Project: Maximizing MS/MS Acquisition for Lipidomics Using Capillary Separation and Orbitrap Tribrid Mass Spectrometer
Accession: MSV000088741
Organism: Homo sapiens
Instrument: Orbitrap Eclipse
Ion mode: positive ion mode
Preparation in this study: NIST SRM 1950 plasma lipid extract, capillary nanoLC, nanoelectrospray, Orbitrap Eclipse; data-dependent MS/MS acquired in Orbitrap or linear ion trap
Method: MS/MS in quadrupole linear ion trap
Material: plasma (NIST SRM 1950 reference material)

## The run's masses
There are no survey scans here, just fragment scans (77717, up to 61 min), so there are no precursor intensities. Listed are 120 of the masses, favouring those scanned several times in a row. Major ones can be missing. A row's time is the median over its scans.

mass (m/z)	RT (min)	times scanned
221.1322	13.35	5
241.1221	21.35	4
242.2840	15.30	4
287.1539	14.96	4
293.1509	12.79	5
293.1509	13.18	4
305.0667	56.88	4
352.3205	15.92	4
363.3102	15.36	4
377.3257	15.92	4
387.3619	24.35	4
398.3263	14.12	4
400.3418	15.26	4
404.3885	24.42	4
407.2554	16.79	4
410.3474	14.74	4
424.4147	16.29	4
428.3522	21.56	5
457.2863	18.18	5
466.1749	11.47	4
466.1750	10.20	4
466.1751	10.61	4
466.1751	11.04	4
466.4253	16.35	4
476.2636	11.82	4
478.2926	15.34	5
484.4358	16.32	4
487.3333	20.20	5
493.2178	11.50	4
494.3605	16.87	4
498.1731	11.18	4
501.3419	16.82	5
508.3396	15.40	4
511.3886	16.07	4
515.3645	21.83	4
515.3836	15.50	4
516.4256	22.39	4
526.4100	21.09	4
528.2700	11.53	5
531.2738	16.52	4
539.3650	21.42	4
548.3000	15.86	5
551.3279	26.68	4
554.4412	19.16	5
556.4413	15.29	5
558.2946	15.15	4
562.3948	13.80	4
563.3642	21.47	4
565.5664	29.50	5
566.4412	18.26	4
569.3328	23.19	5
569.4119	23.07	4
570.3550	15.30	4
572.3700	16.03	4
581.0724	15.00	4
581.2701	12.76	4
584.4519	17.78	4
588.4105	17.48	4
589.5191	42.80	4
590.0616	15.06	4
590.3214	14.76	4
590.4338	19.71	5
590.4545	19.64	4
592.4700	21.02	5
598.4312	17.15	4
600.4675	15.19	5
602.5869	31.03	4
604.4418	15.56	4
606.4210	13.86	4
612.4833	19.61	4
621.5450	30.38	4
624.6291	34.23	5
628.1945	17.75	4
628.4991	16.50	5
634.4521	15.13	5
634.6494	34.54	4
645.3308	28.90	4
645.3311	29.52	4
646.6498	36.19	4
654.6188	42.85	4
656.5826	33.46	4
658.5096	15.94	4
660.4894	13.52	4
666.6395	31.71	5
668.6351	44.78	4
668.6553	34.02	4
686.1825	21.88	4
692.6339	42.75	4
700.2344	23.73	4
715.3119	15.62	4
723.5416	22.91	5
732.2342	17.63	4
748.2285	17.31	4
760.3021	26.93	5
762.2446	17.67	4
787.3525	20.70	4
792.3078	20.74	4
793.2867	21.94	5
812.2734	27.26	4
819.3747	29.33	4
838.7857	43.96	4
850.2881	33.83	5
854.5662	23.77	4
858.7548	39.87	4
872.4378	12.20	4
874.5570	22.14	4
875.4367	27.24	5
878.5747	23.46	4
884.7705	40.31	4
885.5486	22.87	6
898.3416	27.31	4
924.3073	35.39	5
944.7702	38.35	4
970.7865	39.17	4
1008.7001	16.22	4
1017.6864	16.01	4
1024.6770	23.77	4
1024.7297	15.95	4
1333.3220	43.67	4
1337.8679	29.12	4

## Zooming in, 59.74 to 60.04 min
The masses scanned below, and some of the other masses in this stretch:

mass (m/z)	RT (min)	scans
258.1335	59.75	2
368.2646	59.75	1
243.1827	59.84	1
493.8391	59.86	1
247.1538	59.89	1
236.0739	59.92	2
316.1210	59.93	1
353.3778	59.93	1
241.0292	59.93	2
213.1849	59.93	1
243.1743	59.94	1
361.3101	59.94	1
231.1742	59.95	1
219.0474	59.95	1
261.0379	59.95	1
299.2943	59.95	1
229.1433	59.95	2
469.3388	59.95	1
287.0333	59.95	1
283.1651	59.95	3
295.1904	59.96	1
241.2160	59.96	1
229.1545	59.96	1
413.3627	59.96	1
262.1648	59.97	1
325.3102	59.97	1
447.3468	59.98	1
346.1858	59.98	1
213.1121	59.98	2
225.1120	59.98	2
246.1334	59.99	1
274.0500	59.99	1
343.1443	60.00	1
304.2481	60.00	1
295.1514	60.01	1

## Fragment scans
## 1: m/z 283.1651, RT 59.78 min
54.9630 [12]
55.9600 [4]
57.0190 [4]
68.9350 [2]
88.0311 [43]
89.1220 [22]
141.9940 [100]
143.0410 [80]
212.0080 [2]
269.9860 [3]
Best ion formula, uncertain: C14H23N2O4+. This scan alone may not settle the call. Some main peaks are unassigned, so the spectrum may be mixed.

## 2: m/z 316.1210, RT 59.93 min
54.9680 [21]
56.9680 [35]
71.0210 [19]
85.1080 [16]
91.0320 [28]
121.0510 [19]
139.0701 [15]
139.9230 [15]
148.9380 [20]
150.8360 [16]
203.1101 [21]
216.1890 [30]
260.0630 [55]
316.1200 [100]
Best ion formula, uncertain: C17H19ClN3O+. Some main peaks are unassigned, so the spectrum may be mixed.

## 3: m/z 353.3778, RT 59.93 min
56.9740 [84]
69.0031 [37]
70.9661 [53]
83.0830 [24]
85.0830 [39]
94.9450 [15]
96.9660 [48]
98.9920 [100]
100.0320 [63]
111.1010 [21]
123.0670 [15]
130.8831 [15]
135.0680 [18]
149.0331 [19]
No confident match or formula.

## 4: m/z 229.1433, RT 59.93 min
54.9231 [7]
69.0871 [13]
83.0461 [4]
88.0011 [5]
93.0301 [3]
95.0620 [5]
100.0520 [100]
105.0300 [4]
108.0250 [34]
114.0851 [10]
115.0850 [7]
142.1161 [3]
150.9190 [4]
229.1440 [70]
Best ion formula, uncertain: C12H21O4+.

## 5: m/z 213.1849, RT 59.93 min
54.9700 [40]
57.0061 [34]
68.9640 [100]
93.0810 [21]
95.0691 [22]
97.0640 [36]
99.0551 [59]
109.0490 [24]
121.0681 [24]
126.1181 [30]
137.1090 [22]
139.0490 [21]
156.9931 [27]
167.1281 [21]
Best ion formula, uncertain: C13H25O2+. Some main peaks are unassigned, so the spectrum may be mixed.

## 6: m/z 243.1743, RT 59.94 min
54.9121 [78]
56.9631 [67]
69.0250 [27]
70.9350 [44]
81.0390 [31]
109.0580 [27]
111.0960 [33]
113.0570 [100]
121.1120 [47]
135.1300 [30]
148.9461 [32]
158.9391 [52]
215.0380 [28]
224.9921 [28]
Unknown.

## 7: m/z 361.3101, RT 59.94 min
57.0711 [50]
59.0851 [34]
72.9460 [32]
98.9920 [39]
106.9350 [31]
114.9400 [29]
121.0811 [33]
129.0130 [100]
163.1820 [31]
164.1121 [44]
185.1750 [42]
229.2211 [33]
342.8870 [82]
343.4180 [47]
Unknown.

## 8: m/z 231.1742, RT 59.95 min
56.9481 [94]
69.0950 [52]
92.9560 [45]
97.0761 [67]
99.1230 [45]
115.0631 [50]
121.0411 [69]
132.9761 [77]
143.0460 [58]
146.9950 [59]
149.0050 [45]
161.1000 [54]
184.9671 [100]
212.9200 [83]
Best ion formula, uncertain: C16H23O+. The call may need more than this one scan. Some main peaks are unassigned, so the spectrum may be mixed.

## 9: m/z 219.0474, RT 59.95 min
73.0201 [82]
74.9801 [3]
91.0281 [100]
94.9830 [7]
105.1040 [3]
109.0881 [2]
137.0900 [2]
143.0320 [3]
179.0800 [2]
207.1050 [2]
Best ion formula, uncertain: C12H11O2S+. Another ion of the same compound would help confirm this. Some main peaks are unassigned, so the spectrum may be mixed.

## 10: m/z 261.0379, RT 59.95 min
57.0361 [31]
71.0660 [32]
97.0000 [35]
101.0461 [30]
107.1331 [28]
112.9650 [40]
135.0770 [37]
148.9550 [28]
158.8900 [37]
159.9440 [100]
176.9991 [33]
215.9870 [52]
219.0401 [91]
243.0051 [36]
Not annotated.

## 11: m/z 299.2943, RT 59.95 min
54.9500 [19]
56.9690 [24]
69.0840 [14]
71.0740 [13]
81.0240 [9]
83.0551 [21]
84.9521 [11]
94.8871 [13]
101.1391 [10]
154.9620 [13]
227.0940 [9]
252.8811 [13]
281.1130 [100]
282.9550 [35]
Best ion formula, uncertain: C19H39O2+.

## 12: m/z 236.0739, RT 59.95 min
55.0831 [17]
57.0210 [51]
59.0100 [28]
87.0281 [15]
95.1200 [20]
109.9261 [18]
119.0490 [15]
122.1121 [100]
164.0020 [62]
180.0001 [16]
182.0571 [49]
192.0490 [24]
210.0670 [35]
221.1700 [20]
Best ion formula, uncertain: C12H14NO2S+. This scan alone may not settle the call. Some main peaks are unassigned, so the spectrum may be mixed.

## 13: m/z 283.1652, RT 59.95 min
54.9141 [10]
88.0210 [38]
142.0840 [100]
Best ion formula, uncertain: C14H23N2O4+. This scan alone may not settle the call. Some main peaks are unassigned, so the spectrum may be mixed.

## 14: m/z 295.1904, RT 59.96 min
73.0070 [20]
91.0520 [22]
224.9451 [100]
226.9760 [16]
Reads as siloxane background ion. This scan alone may not settle the call.

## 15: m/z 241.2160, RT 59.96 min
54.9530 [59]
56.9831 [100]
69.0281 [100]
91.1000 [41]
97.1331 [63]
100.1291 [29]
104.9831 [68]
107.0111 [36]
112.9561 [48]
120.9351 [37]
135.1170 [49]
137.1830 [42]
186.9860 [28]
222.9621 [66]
Best ion formula, uncertain: C15H29O2+. Some main peaks are unassigned, so the spectrum may be mixed.

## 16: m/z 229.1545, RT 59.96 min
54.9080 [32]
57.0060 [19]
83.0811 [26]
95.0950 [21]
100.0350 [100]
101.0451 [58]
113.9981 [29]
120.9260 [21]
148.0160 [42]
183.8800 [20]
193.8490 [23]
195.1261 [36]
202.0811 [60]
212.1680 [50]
Best ion formula, uncertain: C11H21N2O3+. This scan alone may not settle the call. Some main peaks are unassigned, so the spectrum may be mixed.

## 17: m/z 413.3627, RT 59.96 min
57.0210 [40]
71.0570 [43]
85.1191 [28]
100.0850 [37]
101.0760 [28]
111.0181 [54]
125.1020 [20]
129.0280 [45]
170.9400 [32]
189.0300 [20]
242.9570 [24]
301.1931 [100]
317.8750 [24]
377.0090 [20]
Not annotated.

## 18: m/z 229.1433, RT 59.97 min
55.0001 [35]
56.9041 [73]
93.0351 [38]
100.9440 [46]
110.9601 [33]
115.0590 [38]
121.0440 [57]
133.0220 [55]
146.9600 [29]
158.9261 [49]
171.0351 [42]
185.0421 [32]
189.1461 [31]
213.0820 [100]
Best ion formula, uncertain: C12H21O4+. Another ion of the same compound would help confirm this. Some main peaks are unassigned, so the spectrum may be mixed.

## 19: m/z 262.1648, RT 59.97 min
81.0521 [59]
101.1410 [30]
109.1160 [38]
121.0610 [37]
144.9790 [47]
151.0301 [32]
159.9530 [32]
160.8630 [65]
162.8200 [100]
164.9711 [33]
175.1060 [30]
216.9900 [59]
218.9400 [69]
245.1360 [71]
Best ion formula, uncertain: C12H24NO5+. Another ion of the same compound would help confirm this. Some main peaks are unassigned, so the spectrum may be mixed.

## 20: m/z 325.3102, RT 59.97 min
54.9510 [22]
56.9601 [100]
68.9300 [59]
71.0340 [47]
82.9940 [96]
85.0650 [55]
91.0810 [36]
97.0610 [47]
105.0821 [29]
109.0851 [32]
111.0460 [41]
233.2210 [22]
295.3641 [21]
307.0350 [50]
No confident match or formula.

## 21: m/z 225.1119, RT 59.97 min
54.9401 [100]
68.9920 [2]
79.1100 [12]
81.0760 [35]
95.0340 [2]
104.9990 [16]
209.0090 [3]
The ion is C12H17O4+. This scan alone may not settle the call. Some main peaks are unassigned, so the spectrum may be mixed.

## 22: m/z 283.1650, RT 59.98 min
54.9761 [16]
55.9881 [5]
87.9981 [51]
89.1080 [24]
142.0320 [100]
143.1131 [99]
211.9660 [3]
Best ion formula, uncertain: C14H23N2O4+. This scan alone may not settle the call. Some main peaks are unassigned, so the spectrum may be mixed.

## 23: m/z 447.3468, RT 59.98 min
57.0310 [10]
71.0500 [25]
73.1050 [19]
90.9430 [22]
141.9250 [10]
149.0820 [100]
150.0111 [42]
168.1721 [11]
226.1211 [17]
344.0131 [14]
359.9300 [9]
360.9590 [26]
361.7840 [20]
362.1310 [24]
Best ion formula, uncertain: C28H47O4+.

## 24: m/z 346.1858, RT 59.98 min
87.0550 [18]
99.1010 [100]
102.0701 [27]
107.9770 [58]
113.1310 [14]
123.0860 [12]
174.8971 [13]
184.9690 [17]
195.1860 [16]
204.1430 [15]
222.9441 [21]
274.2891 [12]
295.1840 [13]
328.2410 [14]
No confident match or formula.

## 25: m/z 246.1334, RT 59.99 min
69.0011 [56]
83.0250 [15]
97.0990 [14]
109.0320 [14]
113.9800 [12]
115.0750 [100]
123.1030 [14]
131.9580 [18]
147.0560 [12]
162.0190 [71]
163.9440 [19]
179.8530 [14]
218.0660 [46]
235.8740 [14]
Best ion formula, uncertain: C11H20NO5+. Some main peaks are unassigned, so the spectrum may be mixed.

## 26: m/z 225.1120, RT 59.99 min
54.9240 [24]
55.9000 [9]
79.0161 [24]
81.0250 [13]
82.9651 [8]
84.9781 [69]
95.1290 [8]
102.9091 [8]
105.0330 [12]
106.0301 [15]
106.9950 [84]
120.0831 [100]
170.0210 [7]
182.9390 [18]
The ion is C12H17O4+. This scan alone may not settle the call. Some main peaks are unassigned, so the spectrum may be mixed.

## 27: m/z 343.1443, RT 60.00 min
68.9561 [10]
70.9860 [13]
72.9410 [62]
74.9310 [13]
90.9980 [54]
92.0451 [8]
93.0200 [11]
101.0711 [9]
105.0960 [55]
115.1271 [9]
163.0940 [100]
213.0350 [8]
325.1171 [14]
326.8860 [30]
No annotation.

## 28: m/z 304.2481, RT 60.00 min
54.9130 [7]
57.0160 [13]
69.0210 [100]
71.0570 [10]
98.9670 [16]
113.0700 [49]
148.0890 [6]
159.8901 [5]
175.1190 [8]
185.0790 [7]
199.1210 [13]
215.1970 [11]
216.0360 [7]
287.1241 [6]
Best ion formula, uncertain: C16H34NO4+.

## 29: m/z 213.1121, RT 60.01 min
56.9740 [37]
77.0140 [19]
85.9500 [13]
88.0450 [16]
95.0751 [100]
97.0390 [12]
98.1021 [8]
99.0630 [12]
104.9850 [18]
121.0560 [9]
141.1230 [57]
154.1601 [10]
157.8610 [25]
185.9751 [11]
Best ion formula, uncertain: C11H17O4+. Another ion of the same compound would help confirm this. Some main peaks are unassigned, so the spectrum may be mixed.

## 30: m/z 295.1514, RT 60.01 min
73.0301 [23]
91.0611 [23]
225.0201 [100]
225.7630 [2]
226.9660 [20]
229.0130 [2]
Best ion formula, uncertain: C14H24NaO5+. Another ion of the same compound would help confirm this. Some main peaks are unassigned, so the spectrum may be mixed.

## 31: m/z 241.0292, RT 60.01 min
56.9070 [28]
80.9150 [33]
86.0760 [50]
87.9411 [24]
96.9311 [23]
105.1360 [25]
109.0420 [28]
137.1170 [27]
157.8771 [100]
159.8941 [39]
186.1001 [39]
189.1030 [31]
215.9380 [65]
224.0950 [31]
Unassigned.

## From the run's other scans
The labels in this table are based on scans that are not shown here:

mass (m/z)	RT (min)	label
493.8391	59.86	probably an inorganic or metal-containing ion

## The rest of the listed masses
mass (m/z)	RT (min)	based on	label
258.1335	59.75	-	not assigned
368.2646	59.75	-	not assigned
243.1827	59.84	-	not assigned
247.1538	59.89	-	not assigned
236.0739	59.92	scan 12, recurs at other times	tentatively C12H14NO2S+ (the spectrum may be mixed) (perhaps background, or a peak's tail)
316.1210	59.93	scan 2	tentatively C17H19ClN3O+ (the spectrum may be mixed)
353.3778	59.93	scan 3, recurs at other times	not assigned (perhaps background, or a peak's tail)
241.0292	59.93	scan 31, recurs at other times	not assigned (perhaps background, or a peak's tail)
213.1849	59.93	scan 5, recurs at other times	tentatively C13H25O2+ (the spectrum may be mixed) (perhaps background, or a peak's tail)
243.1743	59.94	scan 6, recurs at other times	not assigned (perhaps background, or a peak's tail)
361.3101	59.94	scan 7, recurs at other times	not assigned (perhaps background, or a peak's tail)
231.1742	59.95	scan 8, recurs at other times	tentatively C16H23O+ (the spectrum may be mixed) (perhaps background, or a peak's tail)
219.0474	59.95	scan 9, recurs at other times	tentatively C12H11O2S+ (the spectrum may be mixed) (perhaps background, or a peak's tail)
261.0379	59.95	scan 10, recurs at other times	not assigned (perhaps background, or a peak's tail)
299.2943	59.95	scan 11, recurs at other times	tentatively C19H39O2+ (perhaps background, or a peak's tail)
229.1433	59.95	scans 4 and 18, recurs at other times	tentatively C12H21O4+ (perhaps background, or a peak's tail)
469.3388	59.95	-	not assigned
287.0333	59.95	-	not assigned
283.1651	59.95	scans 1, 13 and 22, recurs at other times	tentatively C14H23N2O4+ (the spectrum may be mixed) (perhaps background, or a peak's tail)
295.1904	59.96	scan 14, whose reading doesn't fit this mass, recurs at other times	not assigned (perhaps background, or a peak's tail)
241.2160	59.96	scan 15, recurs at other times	tentatively C15H29O2+ (the spectrum may be mixed) (perhaps background, or a peak's tail)
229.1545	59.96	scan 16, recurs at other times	tentatively C11H21N2O3+ (the spectrum may be mixed) (perhaps background, or a peak's tail)
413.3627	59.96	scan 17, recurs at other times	not assigned (perhaps background, or a peak's tail)
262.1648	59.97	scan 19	tentatively C12H24NO5+ (the spectrum may be mixed)
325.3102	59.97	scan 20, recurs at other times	not assigned (perhaps background, or a peak's tail)
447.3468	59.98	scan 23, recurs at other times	tentatively C28H47O4+ (perhaps background, or a peak's tail)
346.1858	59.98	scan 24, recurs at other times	not assigned (perhaps background, or a peak's tail)
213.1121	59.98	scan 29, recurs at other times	tentatively C11H17O4+ (the spectrum may be mixed) (perhaps background, or a peak's tail)
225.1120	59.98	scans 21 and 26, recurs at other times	probably C12H17O4+ (the spectrum may be mixed) (perhaps background, or a peak's tail)
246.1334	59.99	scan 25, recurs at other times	tentatively C11H20NO5+ (the spectrum may be mixed) (perhaps background, or a peak's tail)
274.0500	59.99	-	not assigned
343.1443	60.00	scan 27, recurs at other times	not assigned (perhaps background, or a peak's tail)
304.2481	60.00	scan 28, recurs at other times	tentatively C16H34NO4+ (perhaps background, or a peak's tail)
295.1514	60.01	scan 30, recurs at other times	tentatively C14H24NaO5+ (the spectrum may be mixed) (perhaps background, or a peak's tail)